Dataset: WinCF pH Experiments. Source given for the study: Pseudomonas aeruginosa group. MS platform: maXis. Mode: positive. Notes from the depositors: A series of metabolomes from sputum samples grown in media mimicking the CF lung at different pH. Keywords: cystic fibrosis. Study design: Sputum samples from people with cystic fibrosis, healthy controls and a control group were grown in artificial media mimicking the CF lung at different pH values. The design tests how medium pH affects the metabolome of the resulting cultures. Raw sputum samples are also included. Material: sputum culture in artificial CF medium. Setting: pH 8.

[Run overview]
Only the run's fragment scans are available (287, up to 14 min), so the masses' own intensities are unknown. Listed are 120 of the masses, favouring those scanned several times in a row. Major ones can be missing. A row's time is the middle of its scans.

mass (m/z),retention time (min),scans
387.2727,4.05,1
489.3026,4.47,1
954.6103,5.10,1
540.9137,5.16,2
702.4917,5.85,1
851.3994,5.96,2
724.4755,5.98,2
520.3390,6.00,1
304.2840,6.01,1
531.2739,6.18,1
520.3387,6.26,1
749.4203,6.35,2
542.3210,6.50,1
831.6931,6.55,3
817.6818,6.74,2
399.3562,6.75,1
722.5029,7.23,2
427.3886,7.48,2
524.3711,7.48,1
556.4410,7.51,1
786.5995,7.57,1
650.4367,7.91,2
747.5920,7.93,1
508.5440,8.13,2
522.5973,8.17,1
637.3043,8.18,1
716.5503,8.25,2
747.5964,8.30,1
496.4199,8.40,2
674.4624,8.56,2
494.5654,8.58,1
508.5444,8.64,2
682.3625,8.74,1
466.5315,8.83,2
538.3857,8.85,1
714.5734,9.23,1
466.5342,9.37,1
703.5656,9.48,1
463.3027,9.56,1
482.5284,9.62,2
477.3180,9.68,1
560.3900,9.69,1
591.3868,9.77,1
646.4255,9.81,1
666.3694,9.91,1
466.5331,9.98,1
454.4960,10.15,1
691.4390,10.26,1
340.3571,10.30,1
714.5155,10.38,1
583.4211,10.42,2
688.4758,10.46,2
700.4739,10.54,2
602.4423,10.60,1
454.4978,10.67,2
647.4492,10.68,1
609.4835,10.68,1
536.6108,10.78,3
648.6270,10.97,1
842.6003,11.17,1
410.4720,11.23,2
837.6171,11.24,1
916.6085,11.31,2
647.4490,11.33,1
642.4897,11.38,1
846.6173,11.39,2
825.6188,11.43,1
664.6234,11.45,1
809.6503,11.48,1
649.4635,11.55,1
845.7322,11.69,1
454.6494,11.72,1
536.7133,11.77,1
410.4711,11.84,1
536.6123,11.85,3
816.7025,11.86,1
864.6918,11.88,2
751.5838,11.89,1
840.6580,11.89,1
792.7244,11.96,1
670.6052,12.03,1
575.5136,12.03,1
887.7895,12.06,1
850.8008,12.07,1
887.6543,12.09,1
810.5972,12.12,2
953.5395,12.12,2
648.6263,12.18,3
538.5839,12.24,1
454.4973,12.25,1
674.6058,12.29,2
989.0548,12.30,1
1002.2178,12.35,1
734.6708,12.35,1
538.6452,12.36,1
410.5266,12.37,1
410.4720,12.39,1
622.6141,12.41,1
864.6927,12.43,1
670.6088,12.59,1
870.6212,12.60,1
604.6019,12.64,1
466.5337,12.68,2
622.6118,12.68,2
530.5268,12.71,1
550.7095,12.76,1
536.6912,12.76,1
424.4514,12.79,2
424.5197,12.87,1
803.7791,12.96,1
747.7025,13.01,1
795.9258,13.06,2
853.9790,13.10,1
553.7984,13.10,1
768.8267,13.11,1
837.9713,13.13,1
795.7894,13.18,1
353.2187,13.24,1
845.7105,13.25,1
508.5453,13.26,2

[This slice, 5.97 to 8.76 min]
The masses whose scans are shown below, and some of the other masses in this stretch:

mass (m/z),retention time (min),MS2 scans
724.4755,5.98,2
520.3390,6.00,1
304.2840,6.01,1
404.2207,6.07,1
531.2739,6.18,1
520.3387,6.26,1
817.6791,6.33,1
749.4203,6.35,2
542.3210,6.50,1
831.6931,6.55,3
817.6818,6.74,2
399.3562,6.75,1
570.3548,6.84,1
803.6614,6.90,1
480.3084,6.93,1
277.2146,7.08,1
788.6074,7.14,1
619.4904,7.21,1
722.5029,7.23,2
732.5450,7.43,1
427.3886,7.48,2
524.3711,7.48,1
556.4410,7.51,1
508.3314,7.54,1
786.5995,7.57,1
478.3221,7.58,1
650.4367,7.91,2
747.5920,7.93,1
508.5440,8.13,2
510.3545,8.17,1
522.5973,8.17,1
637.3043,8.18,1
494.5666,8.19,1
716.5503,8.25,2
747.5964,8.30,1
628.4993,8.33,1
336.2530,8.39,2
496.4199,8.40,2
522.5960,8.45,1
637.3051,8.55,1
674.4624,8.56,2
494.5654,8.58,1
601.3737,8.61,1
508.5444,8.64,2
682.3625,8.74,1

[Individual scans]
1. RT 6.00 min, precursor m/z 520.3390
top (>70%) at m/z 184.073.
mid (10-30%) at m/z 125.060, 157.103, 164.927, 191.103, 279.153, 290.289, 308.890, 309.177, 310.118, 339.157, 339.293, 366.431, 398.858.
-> Best ion formula, uncertain: C26H51NO7P+. Likely class: Glycerophospholipids.
Annotated peaks: 125.060 = C7H9O2+ | 184.073 = C5H15NO4P+ | 339.157 = C14H28O7P+ | 339.293 = C24H37N+•

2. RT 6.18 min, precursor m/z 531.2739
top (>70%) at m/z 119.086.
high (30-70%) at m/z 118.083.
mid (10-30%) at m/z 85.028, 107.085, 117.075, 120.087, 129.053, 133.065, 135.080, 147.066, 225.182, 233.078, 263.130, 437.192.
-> By mass alone: 119.086 C9H11+, 107.085 C8H11+, 85.028 C4H5O2+. No confident formula. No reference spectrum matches.

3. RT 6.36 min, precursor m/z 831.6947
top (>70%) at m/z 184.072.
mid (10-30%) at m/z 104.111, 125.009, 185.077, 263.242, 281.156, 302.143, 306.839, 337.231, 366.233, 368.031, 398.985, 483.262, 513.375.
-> A weak lead: SM 42:0;O4, C47H97N2O8P, [M+H-H2O]+.

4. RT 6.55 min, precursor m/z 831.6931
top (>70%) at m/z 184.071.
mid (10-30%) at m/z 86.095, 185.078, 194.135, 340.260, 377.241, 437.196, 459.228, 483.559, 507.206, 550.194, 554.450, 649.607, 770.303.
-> Best ion formula, uncertain: C47H96N2O7P+. A better scan would help confirm this.

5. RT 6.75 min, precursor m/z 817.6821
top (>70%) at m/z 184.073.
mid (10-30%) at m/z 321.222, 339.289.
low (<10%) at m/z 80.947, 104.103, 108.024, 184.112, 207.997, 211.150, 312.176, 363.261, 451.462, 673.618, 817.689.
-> Likely the lipid PC O-38:2 (C46H90NO7P, [M+NH4]+).
Annotated peaks: 184.073 = C5H15NO4P+ | 184.112 = C13H14N+ | 321.222 = C23H29O+ | 339.289 = C21H39O3+ | 451.462 = C29H59N2O+

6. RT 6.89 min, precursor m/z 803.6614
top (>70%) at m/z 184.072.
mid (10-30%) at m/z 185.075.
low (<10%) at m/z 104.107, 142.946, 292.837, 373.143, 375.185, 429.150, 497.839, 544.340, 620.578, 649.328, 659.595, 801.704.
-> Likely the lipid SM 40:1;O3 (C45H91N2O7P, [M+H]+).
Annotated peaks: 104.107 = C5H14NO+ | 184.072 = C5H15NO4P+ | 620.578 = C43H74NO+

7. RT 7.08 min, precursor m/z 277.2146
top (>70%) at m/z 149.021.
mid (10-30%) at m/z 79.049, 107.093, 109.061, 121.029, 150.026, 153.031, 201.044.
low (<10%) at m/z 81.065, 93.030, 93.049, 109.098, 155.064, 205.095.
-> Best ion formula, uncertain: C18H29O2+. A better scan would help confirm this. Some main peaks are unassigned, so the spectrum may be mixed.

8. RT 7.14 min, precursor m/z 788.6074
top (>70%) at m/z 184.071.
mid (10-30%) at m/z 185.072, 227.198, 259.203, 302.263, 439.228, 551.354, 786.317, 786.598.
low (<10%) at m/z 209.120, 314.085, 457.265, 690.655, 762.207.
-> Best ion formula, uncertain: C44H85NO8P+. What was isolated is the M+2 isotope of that ion.

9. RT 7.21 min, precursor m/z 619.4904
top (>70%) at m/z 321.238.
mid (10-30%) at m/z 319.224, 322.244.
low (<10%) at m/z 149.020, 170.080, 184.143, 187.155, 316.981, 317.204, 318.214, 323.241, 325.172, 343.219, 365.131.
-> Best ion formula, uncertain: C36H68NaO6+. A better scan would help confirm this.
Annotated peaks: 319.224 = C18H32NaO3+ | 321.238 = C18H34NaO3+

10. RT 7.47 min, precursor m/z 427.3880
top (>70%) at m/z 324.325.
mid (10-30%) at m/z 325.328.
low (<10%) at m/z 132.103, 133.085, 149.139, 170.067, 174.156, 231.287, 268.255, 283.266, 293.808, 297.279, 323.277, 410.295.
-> Ion C25H51N2O3+, likely [M+H]+ of C25H50N2O3; structure open. A better scan would help confirm this.
Annotated peaks: 324.325 = C21H42NO+
Structure candidates for C25H50N2O3 [M+H]+, most likely first: carboxymethyl-dimethyl-[3-(octadecanoylamino)propyl]azanium, CCCCCCCCCCCCCCCCCC(=O)NCCC[N+](C)(C)CC(=O)[O-] 35% | CC(C)CCCCCCCCCCCCCCC(=O)NCCC[N+](C)(C)CC(=O)[O-] 5% | something else 60%

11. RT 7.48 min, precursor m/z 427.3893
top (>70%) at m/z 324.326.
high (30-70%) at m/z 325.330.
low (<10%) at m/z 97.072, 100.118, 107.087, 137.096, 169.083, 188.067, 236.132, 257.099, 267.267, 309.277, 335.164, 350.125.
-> Ion C25H51N2O3+, likely [M+H]+ of C25H50N2O3; structure open.
Annotated peaks: 137.096 = C9H13O+ | 267.267 = C18H35O+ | 309.277 = C20H37O2+ | 324.326 = C21H42NO+
Structure candidates for C25H50N2O3 [M+H]+, most likely first: carboxymethyl-dimethyl-[3-(octadecanoylamino)propyl]azanium, CCCCCCCCCCCCCCCCCC(=O)NCCC[N+](C)(C)CC(=O)[O-] 38% | CC(C)CCCCCCCCCCCCCCC(=O)NCCC[N+](C)(C)CC(=O)[O-] 4% | something else 58%

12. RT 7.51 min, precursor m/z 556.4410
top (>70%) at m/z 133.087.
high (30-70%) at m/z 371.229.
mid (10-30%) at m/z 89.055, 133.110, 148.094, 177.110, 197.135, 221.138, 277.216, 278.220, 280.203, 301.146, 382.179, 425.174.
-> Ion C28H62NO9+, likely [M+NH4]+ of C28H58O9; structure open.

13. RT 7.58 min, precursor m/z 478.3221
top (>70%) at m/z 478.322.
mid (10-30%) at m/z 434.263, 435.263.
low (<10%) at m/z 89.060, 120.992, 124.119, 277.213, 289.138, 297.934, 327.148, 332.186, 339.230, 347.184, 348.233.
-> Best ion formula, uncertain: C33H40N3+. A better scan would help confirm this.

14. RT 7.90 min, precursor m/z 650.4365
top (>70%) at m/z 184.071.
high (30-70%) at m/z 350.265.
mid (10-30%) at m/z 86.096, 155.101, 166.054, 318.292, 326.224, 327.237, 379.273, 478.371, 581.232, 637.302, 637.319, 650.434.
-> Best ion formula, uncertain: C33H65NO9P+. A better scan would help confirm this.

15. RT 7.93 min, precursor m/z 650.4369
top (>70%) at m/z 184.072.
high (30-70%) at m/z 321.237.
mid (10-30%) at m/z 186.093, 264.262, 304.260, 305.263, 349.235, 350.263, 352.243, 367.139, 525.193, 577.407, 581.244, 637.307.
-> A weak lead: PC 25:1;O, C33H64NO9P, [M+H]+.

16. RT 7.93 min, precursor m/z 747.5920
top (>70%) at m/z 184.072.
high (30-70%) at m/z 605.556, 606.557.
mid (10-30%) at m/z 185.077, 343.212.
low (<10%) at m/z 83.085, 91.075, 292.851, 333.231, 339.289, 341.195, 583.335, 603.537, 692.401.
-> By mass alone: 91.075 C4H11O2+, 83.085 C6H11+. No confident formula. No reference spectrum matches.

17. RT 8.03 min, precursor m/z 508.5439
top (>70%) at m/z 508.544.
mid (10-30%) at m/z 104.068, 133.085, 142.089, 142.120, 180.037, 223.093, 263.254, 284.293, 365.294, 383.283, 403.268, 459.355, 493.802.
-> Best ion formula, uncertain: C34H70NO+. A better scan would help confirm this. Some main peaks are unassigned, so the spectrum may be mixed.

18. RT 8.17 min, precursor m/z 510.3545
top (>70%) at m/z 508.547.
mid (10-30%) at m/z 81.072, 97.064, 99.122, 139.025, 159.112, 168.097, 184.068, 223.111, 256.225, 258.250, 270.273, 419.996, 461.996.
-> Composition C25H53NO7P+; not identified further. A better scan would help confirm this. Some main peaks are unassigned, so the spectrum may be mixed.

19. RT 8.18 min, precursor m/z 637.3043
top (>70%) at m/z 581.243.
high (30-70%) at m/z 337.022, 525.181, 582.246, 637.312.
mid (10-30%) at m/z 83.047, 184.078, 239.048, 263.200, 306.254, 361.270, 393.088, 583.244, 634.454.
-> Mass differences fit C4H8 to 581.243. No confident formula. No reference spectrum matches.

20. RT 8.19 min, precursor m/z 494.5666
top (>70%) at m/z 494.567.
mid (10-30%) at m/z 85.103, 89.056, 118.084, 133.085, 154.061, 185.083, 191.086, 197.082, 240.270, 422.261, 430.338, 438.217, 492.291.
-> Best ion formula, uncertain: C34H72N+. Some main peaks are unassigned, so the spectrum may be mixed.

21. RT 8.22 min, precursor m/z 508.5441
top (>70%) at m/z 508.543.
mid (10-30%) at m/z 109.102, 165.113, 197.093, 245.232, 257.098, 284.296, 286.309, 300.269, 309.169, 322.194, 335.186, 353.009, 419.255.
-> Best ion formula, uncertain: C34H70NO+. A better scan would help confirm this. Some main peaks are unassigned, so the spectrum may be mixed.

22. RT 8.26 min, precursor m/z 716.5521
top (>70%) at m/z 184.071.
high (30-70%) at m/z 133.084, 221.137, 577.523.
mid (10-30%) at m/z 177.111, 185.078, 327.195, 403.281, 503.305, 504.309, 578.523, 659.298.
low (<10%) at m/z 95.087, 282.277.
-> No confident formula. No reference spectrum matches.

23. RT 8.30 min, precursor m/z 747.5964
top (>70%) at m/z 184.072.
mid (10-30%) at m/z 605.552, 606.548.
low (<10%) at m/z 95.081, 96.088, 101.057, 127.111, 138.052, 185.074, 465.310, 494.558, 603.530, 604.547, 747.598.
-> A weak lead: SM 36:1;O3, C41H83N2O7P, [M+H]+. A better scan would help confirm this.
Annotated peaks: 127.111 = C8H15O+ | 184.072 = C5H15NO4P+ | 465.310 = C22H46N2O6P+ | 606.548 = C38H72NO4+ | 747.598 = precursor

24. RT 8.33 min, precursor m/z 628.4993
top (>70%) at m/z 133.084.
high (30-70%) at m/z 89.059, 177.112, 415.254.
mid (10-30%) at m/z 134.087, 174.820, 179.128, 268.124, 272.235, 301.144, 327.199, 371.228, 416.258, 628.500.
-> Ion C32H70NO10+, likely [M+NH4]+ of C32H66O10; structure open. Likely class: Organooxygen compounds.
Annotated peaks: 89.059 = C4H9O2+ | 177.112 = C8H17O4+ | 179.128 = C8H19O4+ | 327.199 = C14H31O8+ | 371.228 = C16H35O9+ | 415.254 = C18H39O10+ | 628.500 = precursor
Structure candidates for C32H66O10 [M+NH4]+, most likely first: CCCCCCCCCCCCCCOCCOCCOCCOCCOCCOCCOCCOCCOCCO 44% | CC(C)(C)OCCCCCCCCCCCCOCCOCCOCCOCCOCCOCCOCCOCCO 5% | something else 51%

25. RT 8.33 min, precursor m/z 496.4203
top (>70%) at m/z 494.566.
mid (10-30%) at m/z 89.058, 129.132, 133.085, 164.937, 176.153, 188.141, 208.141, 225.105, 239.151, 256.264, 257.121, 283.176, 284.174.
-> Best ion formula, uncertain: C26H58NO7+. A better scan would help confirm this. Some main peaks are unassigned, so the spectrum may be mixed.

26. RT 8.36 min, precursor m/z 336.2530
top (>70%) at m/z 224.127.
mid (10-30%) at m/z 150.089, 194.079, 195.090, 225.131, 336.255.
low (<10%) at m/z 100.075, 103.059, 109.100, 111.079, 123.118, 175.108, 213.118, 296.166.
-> Ion C20H34NO3+, likely [M+H]+ of C20H33NO3; structure open.
Annotated peaks: 100.075 = C5H10NO+ | 109.100 = C8H13+ | 123.118 = C9H15+ | 195.090 = C10H13NO3+• | 224.127 = C12H18NO3+ | 336.255 = precursor

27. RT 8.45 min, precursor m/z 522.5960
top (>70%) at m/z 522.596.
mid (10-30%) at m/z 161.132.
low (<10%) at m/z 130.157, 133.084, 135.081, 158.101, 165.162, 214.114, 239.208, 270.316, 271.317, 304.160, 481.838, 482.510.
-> Best ion formula, uncertain: C36H76N+.

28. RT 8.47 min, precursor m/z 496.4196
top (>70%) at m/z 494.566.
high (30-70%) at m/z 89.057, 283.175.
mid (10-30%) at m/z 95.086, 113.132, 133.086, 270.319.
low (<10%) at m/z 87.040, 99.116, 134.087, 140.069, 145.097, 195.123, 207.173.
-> Ion C26H58NO7+, likely [M+NH4]+ of C26H54O7; structure open.

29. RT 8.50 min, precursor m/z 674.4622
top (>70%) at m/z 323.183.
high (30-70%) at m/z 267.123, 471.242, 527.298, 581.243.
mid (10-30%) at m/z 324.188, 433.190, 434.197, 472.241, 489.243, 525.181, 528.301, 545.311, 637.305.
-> Best ion formula, uncertain: C39H64NO8+. This ion alone may not settle the call.

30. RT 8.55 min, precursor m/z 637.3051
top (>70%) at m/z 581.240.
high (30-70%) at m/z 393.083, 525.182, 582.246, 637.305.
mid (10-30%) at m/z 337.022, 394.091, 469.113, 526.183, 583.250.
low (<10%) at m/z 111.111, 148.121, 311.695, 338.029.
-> Mass differences fit C4H8 to 581.240. No confident formula. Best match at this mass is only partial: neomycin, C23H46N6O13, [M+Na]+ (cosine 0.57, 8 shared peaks).

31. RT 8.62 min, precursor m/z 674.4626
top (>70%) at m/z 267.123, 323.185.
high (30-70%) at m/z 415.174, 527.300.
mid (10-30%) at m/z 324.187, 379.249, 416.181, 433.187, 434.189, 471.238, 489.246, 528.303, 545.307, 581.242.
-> Ion C39H64NO8+, likely [M+NH4]+ of C39H60O8; structure open.
Annotated peaks: 267.123 = C14H19O5+ | 323.185 = C18H27O5+ | 379.249 = C22H35O5+ | 416.181 = C23H28O7+• | 433.187 = C23H29O8+ | 489.246 = C27H37O8+ | 545.307 = C31H45O8+
Structure candidates for C39H60O8 [M+NH4]+, most likely first: CC(C)(C)c1cc(CCC(=O)OCC(CO)(CO)COC(=O)CCc2cc(C(C)(C)C)c(O)c(C(C)(C)C)c2)cc(C(C)(C)C)c1O 55% | something else 45%

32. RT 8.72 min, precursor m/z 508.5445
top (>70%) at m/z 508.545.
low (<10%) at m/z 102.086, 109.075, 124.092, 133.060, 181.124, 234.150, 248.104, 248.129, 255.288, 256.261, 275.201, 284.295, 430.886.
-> Best ion formula, uncertain: C34H70NO+.

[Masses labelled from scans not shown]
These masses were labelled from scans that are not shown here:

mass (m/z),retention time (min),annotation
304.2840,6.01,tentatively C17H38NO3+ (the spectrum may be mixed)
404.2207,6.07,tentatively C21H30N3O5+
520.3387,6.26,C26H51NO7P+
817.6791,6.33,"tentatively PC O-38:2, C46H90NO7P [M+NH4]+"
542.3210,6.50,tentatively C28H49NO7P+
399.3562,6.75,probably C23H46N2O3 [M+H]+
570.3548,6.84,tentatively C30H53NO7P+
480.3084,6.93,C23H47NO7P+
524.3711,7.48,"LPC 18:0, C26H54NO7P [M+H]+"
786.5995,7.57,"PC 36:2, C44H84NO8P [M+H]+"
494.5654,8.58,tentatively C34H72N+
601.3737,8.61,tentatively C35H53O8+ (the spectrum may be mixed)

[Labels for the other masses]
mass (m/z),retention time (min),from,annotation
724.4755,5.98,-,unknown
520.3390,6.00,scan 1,tentatively C26H51NO7P+
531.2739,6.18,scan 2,unknown
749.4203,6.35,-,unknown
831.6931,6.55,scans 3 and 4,"tentatively SM 42:0;O4, C47H97N2O8P [M+H-H2O]+"
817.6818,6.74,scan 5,"likely PC O-38:2, C46H90NO7P [M+NH4]+"
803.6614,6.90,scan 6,"likely SM 40:1;O3, C45H91N2O7P [M+H]+"
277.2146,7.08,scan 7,tentatively C18H29O2+ (the spectrum may be mixed)
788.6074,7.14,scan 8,perhaps an isotope peak of C44H85NO8P+
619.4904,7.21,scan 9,tentatively C36H68NaO6+
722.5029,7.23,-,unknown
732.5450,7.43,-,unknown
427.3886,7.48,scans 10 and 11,probably C25H50N2O3 [M+H]+
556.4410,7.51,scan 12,probably C28H58O9 [M+NH4]+
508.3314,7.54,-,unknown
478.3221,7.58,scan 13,tentatively C33H40N3+
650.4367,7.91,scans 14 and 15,"tentatively PC 25:1;O, C33H64NO9P [M+H]+"
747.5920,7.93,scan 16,unknown
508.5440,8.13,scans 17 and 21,tentatively C34H70NO+ (the spectrum may be mixed)
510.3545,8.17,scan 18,probably C25H53NO7P+ (the spectrum may be mixed)
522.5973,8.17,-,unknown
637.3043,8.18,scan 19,unknown
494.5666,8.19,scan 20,tentatively C34H72N+ (the spectrum may be mixed)
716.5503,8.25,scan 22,unknown
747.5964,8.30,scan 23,"tentatively SM 36:1;O3, C41H83N2O7P [M+H]+"
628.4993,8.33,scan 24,probably C32H66O10 [M+NH4]+
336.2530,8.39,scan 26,probably C20H33NO3 [M+H]+
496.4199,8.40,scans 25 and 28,probably C26H54O7 [M+NH4]+
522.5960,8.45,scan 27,tentatively C36H76N+
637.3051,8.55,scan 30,unknown
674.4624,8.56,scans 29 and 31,probably C39H60O8 [M+NH4]+
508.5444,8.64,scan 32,tentatively C34H70NO+
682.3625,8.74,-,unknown